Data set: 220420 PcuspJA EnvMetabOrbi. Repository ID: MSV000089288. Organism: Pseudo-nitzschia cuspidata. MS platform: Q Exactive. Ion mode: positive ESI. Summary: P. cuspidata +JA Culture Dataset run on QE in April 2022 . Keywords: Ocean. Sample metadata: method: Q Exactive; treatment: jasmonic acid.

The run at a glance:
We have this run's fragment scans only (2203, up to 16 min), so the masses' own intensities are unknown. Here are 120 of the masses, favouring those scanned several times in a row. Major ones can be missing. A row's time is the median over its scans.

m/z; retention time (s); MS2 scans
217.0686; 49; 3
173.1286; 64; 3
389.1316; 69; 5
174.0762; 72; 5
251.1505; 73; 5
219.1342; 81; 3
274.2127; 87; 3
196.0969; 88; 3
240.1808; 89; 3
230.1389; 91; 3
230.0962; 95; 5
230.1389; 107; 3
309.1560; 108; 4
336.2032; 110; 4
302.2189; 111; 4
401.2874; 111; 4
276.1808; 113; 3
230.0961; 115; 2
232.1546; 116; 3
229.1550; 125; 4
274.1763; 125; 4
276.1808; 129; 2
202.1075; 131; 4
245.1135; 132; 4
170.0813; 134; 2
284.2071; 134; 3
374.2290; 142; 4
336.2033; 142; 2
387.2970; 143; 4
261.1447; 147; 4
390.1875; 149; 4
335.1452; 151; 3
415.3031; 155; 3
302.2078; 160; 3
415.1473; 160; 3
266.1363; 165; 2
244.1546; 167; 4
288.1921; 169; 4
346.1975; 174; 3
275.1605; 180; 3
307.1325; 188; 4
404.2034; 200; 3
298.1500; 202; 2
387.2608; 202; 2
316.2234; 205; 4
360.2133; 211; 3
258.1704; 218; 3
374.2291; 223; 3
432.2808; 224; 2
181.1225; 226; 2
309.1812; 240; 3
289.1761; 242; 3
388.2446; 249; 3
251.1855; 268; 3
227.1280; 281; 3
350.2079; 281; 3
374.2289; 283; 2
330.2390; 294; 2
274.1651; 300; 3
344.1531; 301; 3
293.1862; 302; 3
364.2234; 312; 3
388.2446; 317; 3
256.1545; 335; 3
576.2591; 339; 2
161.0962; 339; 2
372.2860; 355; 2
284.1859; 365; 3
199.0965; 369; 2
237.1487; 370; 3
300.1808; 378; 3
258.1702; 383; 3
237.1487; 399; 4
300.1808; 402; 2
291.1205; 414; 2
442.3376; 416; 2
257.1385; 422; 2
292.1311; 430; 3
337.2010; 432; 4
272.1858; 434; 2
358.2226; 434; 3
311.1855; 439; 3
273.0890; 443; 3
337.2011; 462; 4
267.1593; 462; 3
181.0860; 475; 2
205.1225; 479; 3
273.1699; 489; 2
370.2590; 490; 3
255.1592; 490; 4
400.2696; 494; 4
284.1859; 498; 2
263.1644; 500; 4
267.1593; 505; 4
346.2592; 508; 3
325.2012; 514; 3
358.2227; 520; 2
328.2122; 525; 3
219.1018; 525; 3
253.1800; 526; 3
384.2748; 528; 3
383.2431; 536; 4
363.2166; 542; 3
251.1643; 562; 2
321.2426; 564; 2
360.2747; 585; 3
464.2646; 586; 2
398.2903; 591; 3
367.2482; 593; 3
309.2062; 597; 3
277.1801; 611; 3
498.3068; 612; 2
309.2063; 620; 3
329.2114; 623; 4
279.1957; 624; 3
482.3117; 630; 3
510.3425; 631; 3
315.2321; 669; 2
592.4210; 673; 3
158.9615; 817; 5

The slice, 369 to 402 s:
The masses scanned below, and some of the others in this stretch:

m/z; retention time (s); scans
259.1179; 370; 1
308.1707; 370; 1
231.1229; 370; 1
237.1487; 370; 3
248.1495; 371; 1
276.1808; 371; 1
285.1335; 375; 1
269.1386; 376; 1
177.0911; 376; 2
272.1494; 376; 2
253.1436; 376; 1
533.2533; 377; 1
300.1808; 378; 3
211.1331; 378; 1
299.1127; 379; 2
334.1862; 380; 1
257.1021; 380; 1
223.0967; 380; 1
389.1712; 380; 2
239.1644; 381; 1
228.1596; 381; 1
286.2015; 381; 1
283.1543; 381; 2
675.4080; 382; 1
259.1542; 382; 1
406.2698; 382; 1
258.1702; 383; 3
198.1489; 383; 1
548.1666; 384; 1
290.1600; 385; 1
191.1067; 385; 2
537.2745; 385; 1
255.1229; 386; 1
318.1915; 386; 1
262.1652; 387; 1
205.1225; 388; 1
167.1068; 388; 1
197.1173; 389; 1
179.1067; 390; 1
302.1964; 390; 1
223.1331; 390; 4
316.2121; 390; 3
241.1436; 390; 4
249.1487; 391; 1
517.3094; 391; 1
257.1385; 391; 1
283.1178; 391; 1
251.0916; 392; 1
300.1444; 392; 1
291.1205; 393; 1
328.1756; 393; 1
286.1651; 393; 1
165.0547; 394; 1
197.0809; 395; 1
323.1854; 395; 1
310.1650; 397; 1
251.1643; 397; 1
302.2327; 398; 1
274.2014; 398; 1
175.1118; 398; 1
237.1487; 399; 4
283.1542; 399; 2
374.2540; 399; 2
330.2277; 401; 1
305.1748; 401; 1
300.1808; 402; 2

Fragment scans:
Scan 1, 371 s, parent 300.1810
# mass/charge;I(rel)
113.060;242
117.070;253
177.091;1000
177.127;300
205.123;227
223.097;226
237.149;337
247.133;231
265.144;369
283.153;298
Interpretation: C15H26NO5+; most likely C15H22O5 as [M+NH4]+. No structure assigned. Confidence 0.96.
Fragment ions:
113.060 C6H9O2+ (C9H17NO3 lost)
117.070 C9H9+
177.127 C12H17O+ (C3H9NO4 lost)
205.123 C13H17O2+
223.097 C12H15O4+
237.149 C14H21O3+ (CH5NO2 lost)
247.133 C15H19O3+ (2 H2O + NH3 lost)
265.144 C15H21O4+ (H2O + NH3 lost)

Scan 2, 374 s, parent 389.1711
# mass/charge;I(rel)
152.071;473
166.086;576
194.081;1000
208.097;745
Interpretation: C20H25N2O6+; most likely C20H24N2O6 as [M+H]+. No structure assigned. Confidence 0.87.
Possible structures for C20H24N2O6 [M+H]+ (probability):
COC(=O)CCc1c(Cc2[nH]c(C=O)c(C)c2CCC(=O)O)[nH]c(C=O)c1C (0.45)
other (0.55)
Fragment ions:
152.071 C8H10NO2+
166.086 C9H12NO2+
194.081 C10H12NO3+ (C10H13NO3 lost)
208.097 C11H14NO3+ (C9H11NO3 lost)

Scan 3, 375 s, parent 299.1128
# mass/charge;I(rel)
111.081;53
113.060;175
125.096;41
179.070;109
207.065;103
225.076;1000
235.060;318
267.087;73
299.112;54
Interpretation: C14H19O7+; most likely C14H18O7 as [M+H]+. No structure assigned. Confidence 0.94.
Fragment ions:
111.081 C7H11O+ (C7H8O6 lost)
113.060 C6H9O2+ (C8H10O5 lost)
125.096 C8H13O+ (C6H6O6 lost)
179.070 C10H11O3+ (C4H8O4 lost)
207.065 C11H11O4+ (C3H8O3 lost)
225.076 C11H13O5+ (C3H6O2 lost)
235.060 C12H11O5+
267.087 C13H15O6+ (CH4O lost)
299.112 precursor

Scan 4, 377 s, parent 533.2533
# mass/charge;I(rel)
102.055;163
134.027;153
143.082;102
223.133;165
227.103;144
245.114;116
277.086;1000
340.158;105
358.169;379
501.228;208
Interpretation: Ranked ion formulas (unconfirmed): C24H41N2O9S+, score 0.68. If C24H41N2O9S+: peaks explained: 501.228 C23H37N2O8S+, 358.169 C17H28NO5S+, 340.158 C17H26NO4S+, 245.114 C10H17N2O5+, 227.103 C10H15N2O4+, 223.133 C13H19O3+, 143.082 C6H11N2O2+, 134.027 C4H8NO2S+, 102.055 C4H8NO2+. Neutral losses: CH4O to 501.228.

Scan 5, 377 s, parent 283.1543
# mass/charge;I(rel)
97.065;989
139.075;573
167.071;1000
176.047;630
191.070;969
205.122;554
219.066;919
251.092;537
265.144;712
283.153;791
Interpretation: Appears at about the same time as scan 1, and together they fit one molecule, C15H22O5, as [M+NH4]+ there and [M+H]+ here. So this ion is probably C15H23O5+.
Possible structures for C15H22O5 [M+H]+ (probability):
artemisinin, CC1CCC2C(C)C(=O)OC3OC4(C)CCC1C32OO4 (0.16)
Mitibetaimol E, CC1(C)C=CC(=O)C2(C)OC2C(O)CC2(C)OC2C1O (0.08)
COC12OOC(C)(C)C=C1C(=O)C(C)(C)C(=O)C2(C)C (0.06)
COC(=O)CC12C=CC3(OO1)C(C)(C)CCCC3(C)O2 (0.04)
other (0.66)
Fragment ions:
97.065 C6H9O+ (C9H14O4 lost)
139.075 C8H11O2+ (C7H12O3 lost)
167.071 C9H11O3+ (C6H12O2 lost)
205.122 C13H17O2+ (C2H6O3 lost)
265.144 C15H21O4+ (H2O lost)
283.153 precursor

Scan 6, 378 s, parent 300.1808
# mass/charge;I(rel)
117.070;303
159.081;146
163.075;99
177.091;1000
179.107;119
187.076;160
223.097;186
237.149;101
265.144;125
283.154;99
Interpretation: C15H26NO5+; most likely C15H22O5 as [M+NH4]+. No structure assigned. Confidence 0.95.
Fragment ions:
117.070 C9H9+
159.081 C11H11O+
163.075 C10H11O2+
179.107 C11H15O2+ (C4H11NO3 lost)
187.076 C12H11O2+
223.097 C12H15O4+
237.149 C14H21O3+ (CH5NO2 lost)
265.144 C15H21O4+ (H2O + NH3 lost)
283.154 C15H23O5+ (NH3 lost)

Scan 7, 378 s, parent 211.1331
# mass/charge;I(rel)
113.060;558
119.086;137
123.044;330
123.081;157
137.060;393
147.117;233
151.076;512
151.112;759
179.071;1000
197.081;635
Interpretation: C12H19O3+; most likely C12H18O3 as [M+H]+. No structure assigned. Confidence 0.84.
Possible structures for C12H18O3 [M+H]+ (probability):
Jasmonic acid, CCC=CCC1C(=O)CCC1CC(=O)O (0.14)
other (0.86)
Fragment ions:
113.060 C6H9O2+ (C6H10O lost)
119.086 C9H11+ (C3H8O3 lost)
123.044 C7H7O2+ (C5H12O lost)
137.060 C8H9O2+ (C4H10O lost)
147.117 C11H15+ (CH2O2 + H2O lost)
151.076 C9H11O2+ (C3H8O lost)
151.112 C10H15O+ (C2H4O2 lost)

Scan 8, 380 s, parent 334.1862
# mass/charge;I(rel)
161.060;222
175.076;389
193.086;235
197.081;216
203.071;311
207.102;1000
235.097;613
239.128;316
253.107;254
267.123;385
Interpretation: Tentative composition C15H28NO7+. This spectrum alone may not be enough to confirm it. Confidence 0.61.
Fragment ions:
161.060 C10H9O2+
175.076 C11H11O2+
203.071 C12H11O3+
207.102 C12H15O3+
235.097 C13H15O4+
239.128 C13H19O4+
253.107 C13H17O5+
267.123 C14H19O5+

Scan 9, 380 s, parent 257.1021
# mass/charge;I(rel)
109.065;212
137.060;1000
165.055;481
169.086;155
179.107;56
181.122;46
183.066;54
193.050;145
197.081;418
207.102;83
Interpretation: Ion formula C12H17O6+; adduct and structure open. Confidence 1.00.
Fragment ions:
109.065 C7H9O+ (C5H8O5 lost)
137.060 C8H9O2+ (C4H8O4 lost)
165.055 C9H9O3+ (C3H8O3 lost)
169.086 C9H13O3+ (C3H4O3 lost)
179.107 C11H15O2+ (CH2O4 lost)
183.066 C9H11O4+ (C3H6O2 lost)
193.050 C10H9O4+
197.081 C10H13O4+ (C2H4O2 lost)

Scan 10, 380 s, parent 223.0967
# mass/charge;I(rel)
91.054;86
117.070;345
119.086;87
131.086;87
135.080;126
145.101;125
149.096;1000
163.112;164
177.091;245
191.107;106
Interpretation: Ion formula C12H15O4+; adduct and structure open. Confidence 1.00.
Fragment ions:
91.054 C7H7+ (C5H8O4 lost)
117.070 C9H9+ (C3H6O4 lost)
119.086 C9H11+ (C3H4O4 lost)
131.086 C10H11+ (C2H4O4 lost)
135.080 C9H11O+ (C3H4O3 lost)
145.101 C11H13+ (CH2O4 lost)
149.096 C10H13O+ (C2H2O3 lost)
177.091 C11H13O2+ (CH2O2 lost)

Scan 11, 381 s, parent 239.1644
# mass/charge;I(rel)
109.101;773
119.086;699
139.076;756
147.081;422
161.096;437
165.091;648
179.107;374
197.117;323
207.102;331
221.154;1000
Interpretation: C14H23O3+; most likely C14H22O3 as [M+H]+. No structure assigned. Confidence 0.83.
Fragment ions:
109.101 C8H13+ (C6H10O3 lost)
119.086 C9H11+ (C5H12O3 lost)
139.076 C8H11O2+ (C6H12O lost)
161.096 C11H13O+
165.091 C10H13O2+ (C4H10O lost)
179.107 C11H15O2+ (C3H8O lost)
197.117 C11H17O3+ (C3H6 lost)
221.154 C14H21O2+ (H2O lost)

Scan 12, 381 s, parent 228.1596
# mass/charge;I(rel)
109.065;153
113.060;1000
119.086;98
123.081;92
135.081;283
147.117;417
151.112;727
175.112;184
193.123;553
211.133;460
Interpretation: Ion formula C12H22NO3+; adduct and structure open. Confidence 1.00.
Fragment ions:
109.065 C7H9O+ (C5H13NO2 lost)
113.060 C6H9O2+ (C6H13NO lost)
119.086 C9H11+
135.081 C9H11O+
147.117 C11H15+
151.112 C10H15O+ (C2H7NO2 lost)
175.112 C12H15O+ (2 H2O + NH3 lost)
193.123 C12H17O2+ (H2O + NH3 lost)
211.133 C12H19O3+ (NH3 lost)

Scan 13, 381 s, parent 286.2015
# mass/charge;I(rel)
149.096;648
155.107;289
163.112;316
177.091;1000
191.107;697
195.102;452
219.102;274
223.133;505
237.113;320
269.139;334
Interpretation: C15H28NO4+; most likely C15H24O4 as [M+NH4]+. No structure assigned. Confidence 0.83.
Fragment ions:
149.096 C10H13O+
155.107 C9H15O2+ (C6H13NO2 lost)
191.107 C12H15O2+
223.133 C13H19O3+

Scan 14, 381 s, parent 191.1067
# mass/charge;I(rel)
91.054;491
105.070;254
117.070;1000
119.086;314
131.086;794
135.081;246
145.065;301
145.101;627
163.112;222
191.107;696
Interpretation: Ion formula C12H15O2+; adduct and structure open. Confidence 1.00.
Fragment ions:
91.054 C7H7+ (C5H8O2 lost)
105.070 C8H9+ (C4H6O2 lost)
117.070 C9H9+ (C3H6O2 lost)
119.086 C9H11+ (C3H4O2 lost)
131.086 C10H11+ (C2H4O2 lost)
135.081 C9H11O+ (C3H4O lost)
145.065 C10H9O+ (C2H6O lost)
145.101 C11H13+ (CH2O2 lost)
163.112 C11H15O+ (CO lost)
191.107 precursor

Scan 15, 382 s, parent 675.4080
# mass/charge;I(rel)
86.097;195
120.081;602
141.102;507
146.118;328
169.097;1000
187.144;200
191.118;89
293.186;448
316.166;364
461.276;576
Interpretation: Ranked ion formulas (unconfirmed): C34H55N6O8+, score 0.18. By mass alone: 169.097 C8H13N2O2+, 146.118 C7H16NO2+, 141.102 C7H13N2O+, 120.081 C8H10N+, 86.097 C5H12N+.

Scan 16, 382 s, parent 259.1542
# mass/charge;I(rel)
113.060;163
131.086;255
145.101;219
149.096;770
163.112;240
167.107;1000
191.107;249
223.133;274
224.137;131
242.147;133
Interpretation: C13H23O5+; most likely C13H22O5 as [M+H]+. No structure assigned. Confidence 0.99. Likely class: Fatty Acyls.
Fragment ions:
113.060 C6H9O2+ (C7H14O3 lost)
131.086 C10H11+
145.101 C11H13+
149.096 C10H13O+
163.112 C11H15O+
167.107 C10H15O2+ (C3H8O3 lost)
191.107 C12H15O2+
223.133 C13H19O3+ (2 H2O lost)

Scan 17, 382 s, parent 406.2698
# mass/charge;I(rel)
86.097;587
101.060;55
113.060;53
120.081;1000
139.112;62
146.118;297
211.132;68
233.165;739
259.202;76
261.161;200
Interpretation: C22H36N3O4+; most likely C22H35N3O4 as [M+H]+. No structure assigned. Confidence 0.95.
Fragment ions:
86.097 C5H12N+
101.060 C5H9O2+
113.060 C6H9O2+
120.081 C8H10N+
139.112 C9H15O+
146.118 C7H16NO2+
211.132 C12H19O3+ (C10H17N3O lost)
233.165 C14H21N2O+ (C8H15NO3 lost)
259.202 C13H27N2O3+ (C9H9NO lost)
261.161 C15H21N2O2+ (C7H15NO2 lost)

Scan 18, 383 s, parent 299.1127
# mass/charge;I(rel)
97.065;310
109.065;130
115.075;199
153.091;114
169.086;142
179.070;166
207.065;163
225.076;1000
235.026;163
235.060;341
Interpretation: Tentative composition C14H19O7+. Confidence 0.88.
Fragment ions:
97.065 C6H9O+
109.065 C7H9O+ (C7H10O6 lost)
115.075 C6H11O2+ (C8H8O5 lost)
153.091 C9H13O2+ (C5H6O5 lost)
169.086 C9H13O3+ (C5H6O4 lost)
179.070 C10H11O3+ (C4H8O4 lost)
207.065 C11H11O4+ (C3H8O3 lost)
225.076 C11H13O5+ (C3H6O2 lost)
235.060 C12H11O5+

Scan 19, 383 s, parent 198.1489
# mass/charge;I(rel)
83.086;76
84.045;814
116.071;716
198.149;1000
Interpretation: Ion formula C11H20NO2+; adduct and structure open. Confidence 1.00.
Fragment ions:
83.086 C6H11+ (C5H9NO2 lost)
84.045 C4H6NO+ (C7H14O lost)
116.071 C5H10NO2+ (C6H10 lost)
198.149 precursor

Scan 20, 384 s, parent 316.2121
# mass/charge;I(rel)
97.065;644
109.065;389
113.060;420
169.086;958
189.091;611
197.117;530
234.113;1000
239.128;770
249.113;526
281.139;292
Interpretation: C16H30NO5+; most likely C16H26O5 as [M+NH4]+. No structure assigned. Confidence 0.77.
Fragment ions:
97.065 C6H9O+
109.065 C7H9O+
113.060 C6H9O2+
169.086 C9H13O3+ (C7H17NO2 lost)
197.117 C11H17O3+ (C5H13NO2 lost)
239.128 C13H19O4+

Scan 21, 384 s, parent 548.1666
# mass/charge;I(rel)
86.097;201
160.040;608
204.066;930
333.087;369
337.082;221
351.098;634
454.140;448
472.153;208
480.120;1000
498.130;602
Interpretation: Tentative composition C28H26N3O9+. Confidence 0.53.
Fragment ions:
86.097 C5H12N+
160.040 C9H6NO2+
204.066 C11H10NO3+
333.087 C19H13N2O4+
337.082 C18H13N2O5+
351.098 C19H15N2O5+ (C9H11NO4 lost)
454.140 C26H20N3O5+ (C2H6O4 lost)
480.120 C27H18N3O6+
498.130 C27H20N3O7+

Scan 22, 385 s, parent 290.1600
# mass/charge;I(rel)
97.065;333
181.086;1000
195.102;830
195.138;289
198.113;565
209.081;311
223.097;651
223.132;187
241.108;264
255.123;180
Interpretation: Ion formula C13H24NO6+; adduct and structure open. Confidence 0.99.
Fragment ions:
97.065 C6H9O+ (C7H15NO5 lost)
181.086 C10H13O3+
195.102 C11H15O3+
195.138 C12H19O2+ (CH5NO4 lost)
198.113 C10H16NO3+ (C3H8O3 lost)
209.081 C11H13O4+
223.097 C12H15O4+
241.108 C12H17O5+
255.123 C13H19O5+ (H2O + NH3 lost)

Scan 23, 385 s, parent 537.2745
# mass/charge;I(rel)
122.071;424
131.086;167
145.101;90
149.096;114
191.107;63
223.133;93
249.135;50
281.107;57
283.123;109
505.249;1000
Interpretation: Ranked ion formulas (unconfirmed): C26H41N4O6S+, score 0.33. Neutral losses: CH4O to 505.249. By mass alone: 149.096 C10H13O+, 145.101 C11H13+, 131.086 C10H11+, 122.071 C6H8N3+.

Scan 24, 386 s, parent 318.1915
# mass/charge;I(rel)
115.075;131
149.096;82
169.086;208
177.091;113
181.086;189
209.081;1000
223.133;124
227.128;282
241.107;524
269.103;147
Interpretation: C15H28NO6+; most likely C15H24O6 as [M+NH4]+. No structure assigned. Much of the strong signal is not assigned to this ion.

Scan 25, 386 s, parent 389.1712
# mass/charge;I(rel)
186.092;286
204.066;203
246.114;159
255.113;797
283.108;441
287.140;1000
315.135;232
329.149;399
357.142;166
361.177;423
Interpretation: C20H25N2O6+; most likely C20H24N2O6 as [M+H]+. No structure assigned. Confidence 0.86.
Fragment ions:
186.092 C12H12NO+
204.066 C11H10NO3+ (C9H15NO3 lost)
246.114 C14H16NO3+ (C6H9NO3 lost)
255.113 C15H15N2O2+ (C5H10O4 lost)
283.108 C16H15N2O3+ (C4H10O3 lost)
287.140 C16H19N2O3+ (C4H6O3 lost)
315.135 C17H19N2O4+ (C3H6O2 lost)
329.149 C18H21N2O4+ (C2H4O2 lost)
361.177 C19H25N2O5+ (CO lost)

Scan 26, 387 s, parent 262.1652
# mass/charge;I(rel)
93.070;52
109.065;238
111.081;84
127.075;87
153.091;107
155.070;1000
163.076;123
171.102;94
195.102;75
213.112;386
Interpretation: C12H24NO5+; most likely C12H20O5 as [M+NH4]+. No structure assigned. Much of the strong signal is not assigned to this ion.

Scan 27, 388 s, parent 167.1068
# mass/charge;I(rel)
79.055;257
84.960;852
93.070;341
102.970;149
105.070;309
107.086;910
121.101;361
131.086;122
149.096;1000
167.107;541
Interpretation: Ion formula C10H15O2+; adduct and structure open. Confidence 1.00.
Fragment ions:
79.055 C6H7+ (C4H8O2 lost)
93.070 C7H9+ (C3H6O2 lost)
105.070 C8H9+ (C2H6O2 lost)
107.086 C8H11+ (C2H4O2 lost)
131.086 C10H11+ (2 H2O lost)
149.096 C10H13O+ (H2O lost)
167.107 precursor

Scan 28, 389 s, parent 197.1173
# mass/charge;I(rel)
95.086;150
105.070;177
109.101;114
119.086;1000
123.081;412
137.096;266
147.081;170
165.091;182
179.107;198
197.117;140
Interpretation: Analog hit: Methyl jasmonate | CCC=CCC1C(=O)CCC1CC(=O)OC | [M+H]+ | delta -28.0313 | -C2H4. Likely C11H16O3, observed as [M+H]+. The scaffold is a hypothesis.
Fragment ions:
95.086 C7H11+ (C4H6O3 lost)
105.070 C8H9+ (C3H8O3 lost)
109.101 C8H13+ (C3H4O3 lost)
119.086 C9H11+ (C2H6O3 lost)
137.096 C9H13O+ (C2H4O2 lost)
147.081 C10H11O+
165.091 C10H13O2+ (CH4O lost)
179.107 C11H15O2+ (H2O lost)
197.117 precursor

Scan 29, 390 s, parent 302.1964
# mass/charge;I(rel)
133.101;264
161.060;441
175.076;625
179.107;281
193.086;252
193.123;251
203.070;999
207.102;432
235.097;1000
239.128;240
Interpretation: C15H28NO5+; most likely C15H24O5 as [M+NH4]+. No structure assigned. Much of the strong signal is not assigned to this ion.

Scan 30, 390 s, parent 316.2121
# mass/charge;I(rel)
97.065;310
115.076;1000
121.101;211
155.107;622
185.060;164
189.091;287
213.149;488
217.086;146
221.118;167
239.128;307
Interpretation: C16H30NO5+; most likely C16H26O5 as [M+NH4]+. No structure assigned. Confidence 0.94.
Fragment ions:
97.065 C6H9O+
115.076 C6H11O2+
155.107 C9H15O2+ (C7H15NO3 lost)
213.149 C12H21O3+ (C4H9NO2 lost)
221.118 C13H17O3+
239.128 C13H19O4+

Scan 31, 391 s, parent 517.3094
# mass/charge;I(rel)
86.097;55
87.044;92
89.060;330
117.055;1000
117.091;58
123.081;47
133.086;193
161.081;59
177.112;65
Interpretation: By mass alone: 161.081 C7H13O4+, 117.091 C6H13O2+, 117.055 C5H9O3+, 89.060 C4H9O2+, 87.044 C4H7O2+, 86.097 C5H12N+.

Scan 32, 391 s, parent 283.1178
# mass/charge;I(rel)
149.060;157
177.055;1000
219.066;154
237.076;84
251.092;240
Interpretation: Ion formula C14H19O6+; adduct and structure open. Confidence 1.00.
Fragment ions:
149.060 C9H9O2+ (C5H10O4 lost)
177.055 C10H9O3+ (C4H10O3 lost)
219.066 C12H11O4+
237.076 C12H13O5+ (C2H6O lost)
251.092 C13H15O5+ (CH4O lost)

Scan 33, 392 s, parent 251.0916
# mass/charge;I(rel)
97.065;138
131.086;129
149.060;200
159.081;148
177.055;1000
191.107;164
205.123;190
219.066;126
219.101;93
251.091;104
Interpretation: Ion formula C13H15O5+; adduct and structure open. Confidence 1.00.
Fragment ions:
97.065 C6H9O+ (C7H6O4 lost)
131.086 C10H11+ (C3H4O5 lost)
149.060 C9H9O2+ (C4H6O3 lost)
159.081 C11H11O+ (C2H4O4 lost)
177.055 C10H9O3+ (C3H6O2 lost)
219.066 C12H11O4+ (CH4O lost)
251.091 precursor

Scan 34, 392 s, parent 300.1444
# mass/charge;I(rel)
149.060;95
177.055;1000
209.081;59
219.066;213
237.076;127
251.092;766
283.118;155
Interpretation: Tentative composition C14H22NO6+. Confidence 0.68.
Fragment ions:
149.060 C9H9O2+ (C5H13NO4 lost)
209.081 C11H13O4+ (C3H9NO2 lost)
219.066 C12H11O4+
237.076 C12H13O5+
251.092 C13H15O5+
283.118 C14H19O6+ (NH3 lost)

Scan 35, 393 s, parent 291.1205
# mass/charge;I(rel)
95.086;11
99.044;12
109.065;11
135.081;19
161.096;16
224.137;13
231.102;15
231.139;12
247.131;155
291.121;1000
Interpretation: Tentative composition C14H20NaO5+. Confidence 0.81.
Fragment ions:
95.086 C7H11+ (C7H9NaO5 lost)
99.044 C5H7O2+ (C9H13NaO3 lost)
109.065 C7H9O+ (C7H11NaO4 lost)
135.081 C9H11O+ (C5H9NaO4 lost)
161.096 C11H13O+ (C3H7NaO4 lost)
231.102 C14H15O3+
247.131 C13H20NaO3+ (CO2 lost)
291.121 precursor

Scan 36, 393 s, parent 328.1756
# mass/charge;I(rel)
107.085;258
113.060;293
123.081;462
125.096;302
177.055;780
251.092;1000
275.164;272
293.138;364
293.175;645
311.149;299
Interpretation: C16H26NO6+; most likely C16H22O6 as [M+NH4]+. No structure assigned. Confidence 0.93.
Fragment ions:
107.085 C8H11+
113.060 C6H9O2+
125.096 C8H13O+
177.055 C10H9O3+
251.092 C13H15O5+
293.138 C16H21O5+ (H2O + NH3 lost)
311.149 C16H23O6+ (NH3 lost)

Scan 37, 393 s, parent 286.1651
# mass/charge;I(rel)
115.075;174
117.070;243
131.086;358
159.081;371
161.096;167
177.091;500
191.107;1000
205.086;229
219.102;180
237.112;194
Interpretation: C14H24NO5+; most likely C14H20O5 as [M+NH4]+. No structure assigned. Confidence 0.95.
Fragment ions:
115.075 C6H11O2+ (C8H13NO3 lost)
117.070 C9H9+
131.086 C10H11+
159.081 C11H11O+
161.096 C11H13O+
177.091 C11H13O2+
191.107 C12H15O2+
205.086 C12H13O3+
219.102 C13H15O3+
237.112 C13H17O4+

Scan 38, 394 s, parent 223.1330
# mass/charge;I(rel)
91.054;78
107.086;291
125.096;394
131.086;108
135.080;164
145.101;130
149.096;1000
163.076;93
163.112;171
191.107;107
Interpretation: Ion formula C13H19O3+; adduct and structure open. Confidence 1.00.
Fragment ions:
91.054 C7H7+ (C6H12O3 lost)
107.086 C8H11+ (C5H8O3 lost)
125.096 C8H13O+ (C5H6O2 lost)
131.086 C10H11+ (C3H8O3 lost)
135.080 C9H11O+ (C4H8O2 lost)
145.101 C11H13+ (C2H6O3 lost)
149.096 C10H13O+ (C3H6O2 lost)
163.076 C10H11O2+ (C3H8O lost)
163.112 C11H15O+ (C2H4O2 lost)
191.107 C12H15O2+ (CH4O lost)

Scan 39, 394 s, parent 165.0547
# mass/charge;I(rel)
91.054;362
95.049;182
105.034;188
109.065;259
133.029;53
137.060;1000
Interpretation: Ion formula C9H9O3+; adduct and structure open. Confidence 1.00.
Fragment ions:
91.054 C7H7+ (C2H2O3 lost)
95.049 C6H7O+ (C3H2O2 lost)
105.034 C7H5O+ (C2H4O2 lost)
109.065 C7H9O+ (C2O2 lost)
133.029 C8H5O2+ (CH4O lost)
137.060 C8H9O2+ (CO lost)

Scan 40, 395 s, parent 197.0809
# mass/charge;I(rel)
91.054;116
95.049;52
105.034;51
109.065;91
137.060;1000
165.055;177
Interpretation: Ion formula C10H13O4+; adduct and structure open. Confidence 1.00.
Fragment ions:
91.054 C7H7+ (C3H6O4 lost)
95.049 C6H7O+ (C4H6O3 lost)
105.034 C7H5O+ (C3H8O3 lost)
109.065 C7H9O+ (C3H4O3 lost)
137.060 C8H9O2+ (C2H4O2 lost)
165.055 C9H9O3+ (CH4O lost)

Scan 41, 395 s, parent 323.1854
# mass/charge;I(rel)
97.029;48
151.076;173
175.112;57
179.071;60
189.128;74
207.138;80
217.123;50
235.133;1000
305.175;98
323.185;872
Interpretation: Ion formula C18H27O5+; adduct and structure open. Confidence 1.00.
Fragment ions:
97.029 C5H5O2+
151.076 C9H11O2+ (C9H16O3 lost)
175.112 C12H15O+ (C6H12O4 lost)
179.071 C10H11O3+ (C8H16O2 lost)
189.128 C13H17O+ (C5H10O4 lost)
207.138 C13H19O2+ (C5H8O3 lost)
217.123 C14H17O2+ (C4H10O3 lost)
235.133 C14H19O3+ (C4H8O2 lost)
305.175 C18H25O4+ (H2O lost)
323.185 precursor

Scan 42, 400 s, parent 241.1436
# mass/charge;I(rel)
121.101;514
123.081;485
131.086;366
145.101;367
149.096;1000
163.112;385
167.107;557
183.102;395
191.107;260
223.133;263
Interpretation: C13H21O4+; most likely C13H20O4 as [M+H]+. No structure assigned. Confidence 0.91.
Fragment ions:
131.086 C10H11+
145.101 C11H13+
149.096 C10H13O+ (C3H8O3 lost)
163.112 C11H15O+ (C2H6O3 lost)
167.107 C10H15O2+ (C3H6O2 lost)
183.102 C10H15O3+ (C3H6O lost)
191.107 C12H15O2+
223.133 C13H19O3+ (H2O lost)

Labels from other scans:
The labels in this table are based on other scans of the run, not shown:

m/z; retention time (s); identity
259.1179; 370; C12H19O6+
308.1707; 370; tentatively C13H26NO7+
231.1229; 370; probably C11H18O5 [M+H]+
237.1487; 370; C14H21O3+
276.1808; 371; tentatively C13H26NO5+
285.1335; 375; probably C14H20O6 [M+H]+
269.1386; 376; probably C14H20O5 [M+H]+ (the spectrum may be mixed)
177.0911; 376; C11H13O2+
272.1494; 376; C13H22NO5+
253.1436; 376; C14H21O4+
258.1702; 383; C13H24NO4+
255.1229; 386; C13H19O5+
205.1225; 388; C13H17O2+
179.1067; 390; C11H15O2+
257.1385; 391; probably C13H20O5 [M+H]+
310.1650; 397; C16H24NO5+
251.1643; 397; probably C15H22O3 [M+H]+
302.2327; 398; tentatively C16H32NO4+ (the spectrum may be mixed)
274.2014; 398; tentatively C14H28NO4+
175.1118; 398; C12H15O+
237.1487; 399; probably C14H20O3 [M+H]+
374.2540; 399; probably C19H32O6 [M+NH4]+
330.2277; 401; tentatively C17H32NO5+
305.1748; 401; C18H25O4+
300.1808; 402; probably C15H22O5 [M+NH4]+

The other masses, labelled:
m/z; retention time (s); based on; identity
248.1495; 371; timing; probably [M+NH4]+ of the molecule that gives 231.1229 (C11H18O5)
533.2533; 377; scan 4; unlabelled
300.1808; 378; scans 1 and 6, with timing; probably [M+NH4]+ of the molecule that gives 283.1543 (C15H22O5)
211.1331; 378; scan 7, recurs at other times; probably C12H18O3 [M+H]+ (perhaps background, or a peak's tail)
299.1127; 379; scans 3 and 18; probably C14H18O7 [M+H]+
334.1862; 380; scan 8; tentatively C15H28NO7+
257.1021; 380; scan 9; C12H17O6+
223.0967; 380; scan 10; C12H15O4+
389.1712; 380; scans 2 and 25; probably C20H24N2O6 [M+H]+
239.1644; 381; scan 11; probably C14H22O3 [M+H]+
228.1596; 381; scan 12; C12H22NO3+
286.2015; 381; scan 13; probably C15H24O4 [M+NH4]+
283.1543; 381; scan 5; probably C15H22O5 [M+H]+
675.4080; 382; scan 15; unlabelled
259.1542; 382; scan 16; probably C13H22O5 [M+H]+
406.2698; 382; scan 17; probably C22H35N3O4 [M+H]+
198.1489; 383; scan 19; C11H20NO2+
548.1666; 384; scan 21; tentatively C28H26N3O9+
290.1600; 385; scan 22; C13H24NO6+
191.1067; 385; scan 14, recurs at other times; C12H15O2+ (perhaps background, or a peak's tail)
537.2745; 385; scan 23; unlabelled
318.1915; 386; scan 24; probably C15H24O6 [M+NH4]+ (the spectrum may be mixed)
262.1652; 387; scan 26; probably C12H20O5 [M+NH4]+ (the spectrum may be mixed)
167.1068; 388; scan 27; C10H15O2+
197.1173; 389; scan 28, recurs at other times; probably C11H16O3 [M+H]+ (perhaps background, or a peak's tail)
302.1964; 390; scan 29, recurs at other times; probably C15H24O5 [M+NH4]+ (the spectrum may be mixed) (perhaps background, or a peak's tail)
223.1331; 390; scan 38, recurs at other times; C13H19O3+ (perhaps background, or a peak's tail)
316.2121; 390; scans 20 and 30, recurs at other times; probably C16H26O5 [M+NH4]+ (perhaps background, or a peak's tail)
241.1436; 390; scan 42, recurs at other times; probably C13H20O4 [M+H]+ (perhaps background, or a peak's tail)
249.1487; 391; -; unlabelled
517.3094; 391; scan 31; unlabelled
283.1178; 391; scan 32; C14H19O6+
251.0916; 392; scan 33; C13H15O5+
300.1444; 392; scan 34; tentatively C14H22NO6+
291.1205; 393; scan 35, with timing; probably [M+Na]+ of the molecule that gives 286.1651 (C14H20O5)
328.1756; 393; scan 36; probably C16H22O6 [M+NH4]+
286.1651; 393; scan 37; probably C14H20O5 [M+NH4]+
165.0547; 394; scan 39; C9H9O3+
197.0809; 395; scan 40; C10H13O4+
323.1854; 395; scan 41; C18H27O5+
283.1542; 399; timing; probably [M+H]+ of the molecule that gives 300.1808 (C15H22O5)

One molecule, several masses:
- At 370 s, 2 masses probably come from one molecule, C11H18O5: 231.1229 [M+H]+ and 248.1495 [M+NH4]+.
- At 381 s, 2 masses probably come from one molecule, C15H22O5: 283.1543 [M+H]+ and 300.1808 [M+NH4]+.
- At 393 s, 2 masses probably come from one molecule, C14H20O5: 286.1651 [M+NH4]+ and 291.1205 [M+Na]+.
- At 402 s, 2 masses probably come from one molecule, C15H22O5: 300.1808 [M+NH4]+ and 283.1542 [M+H]+.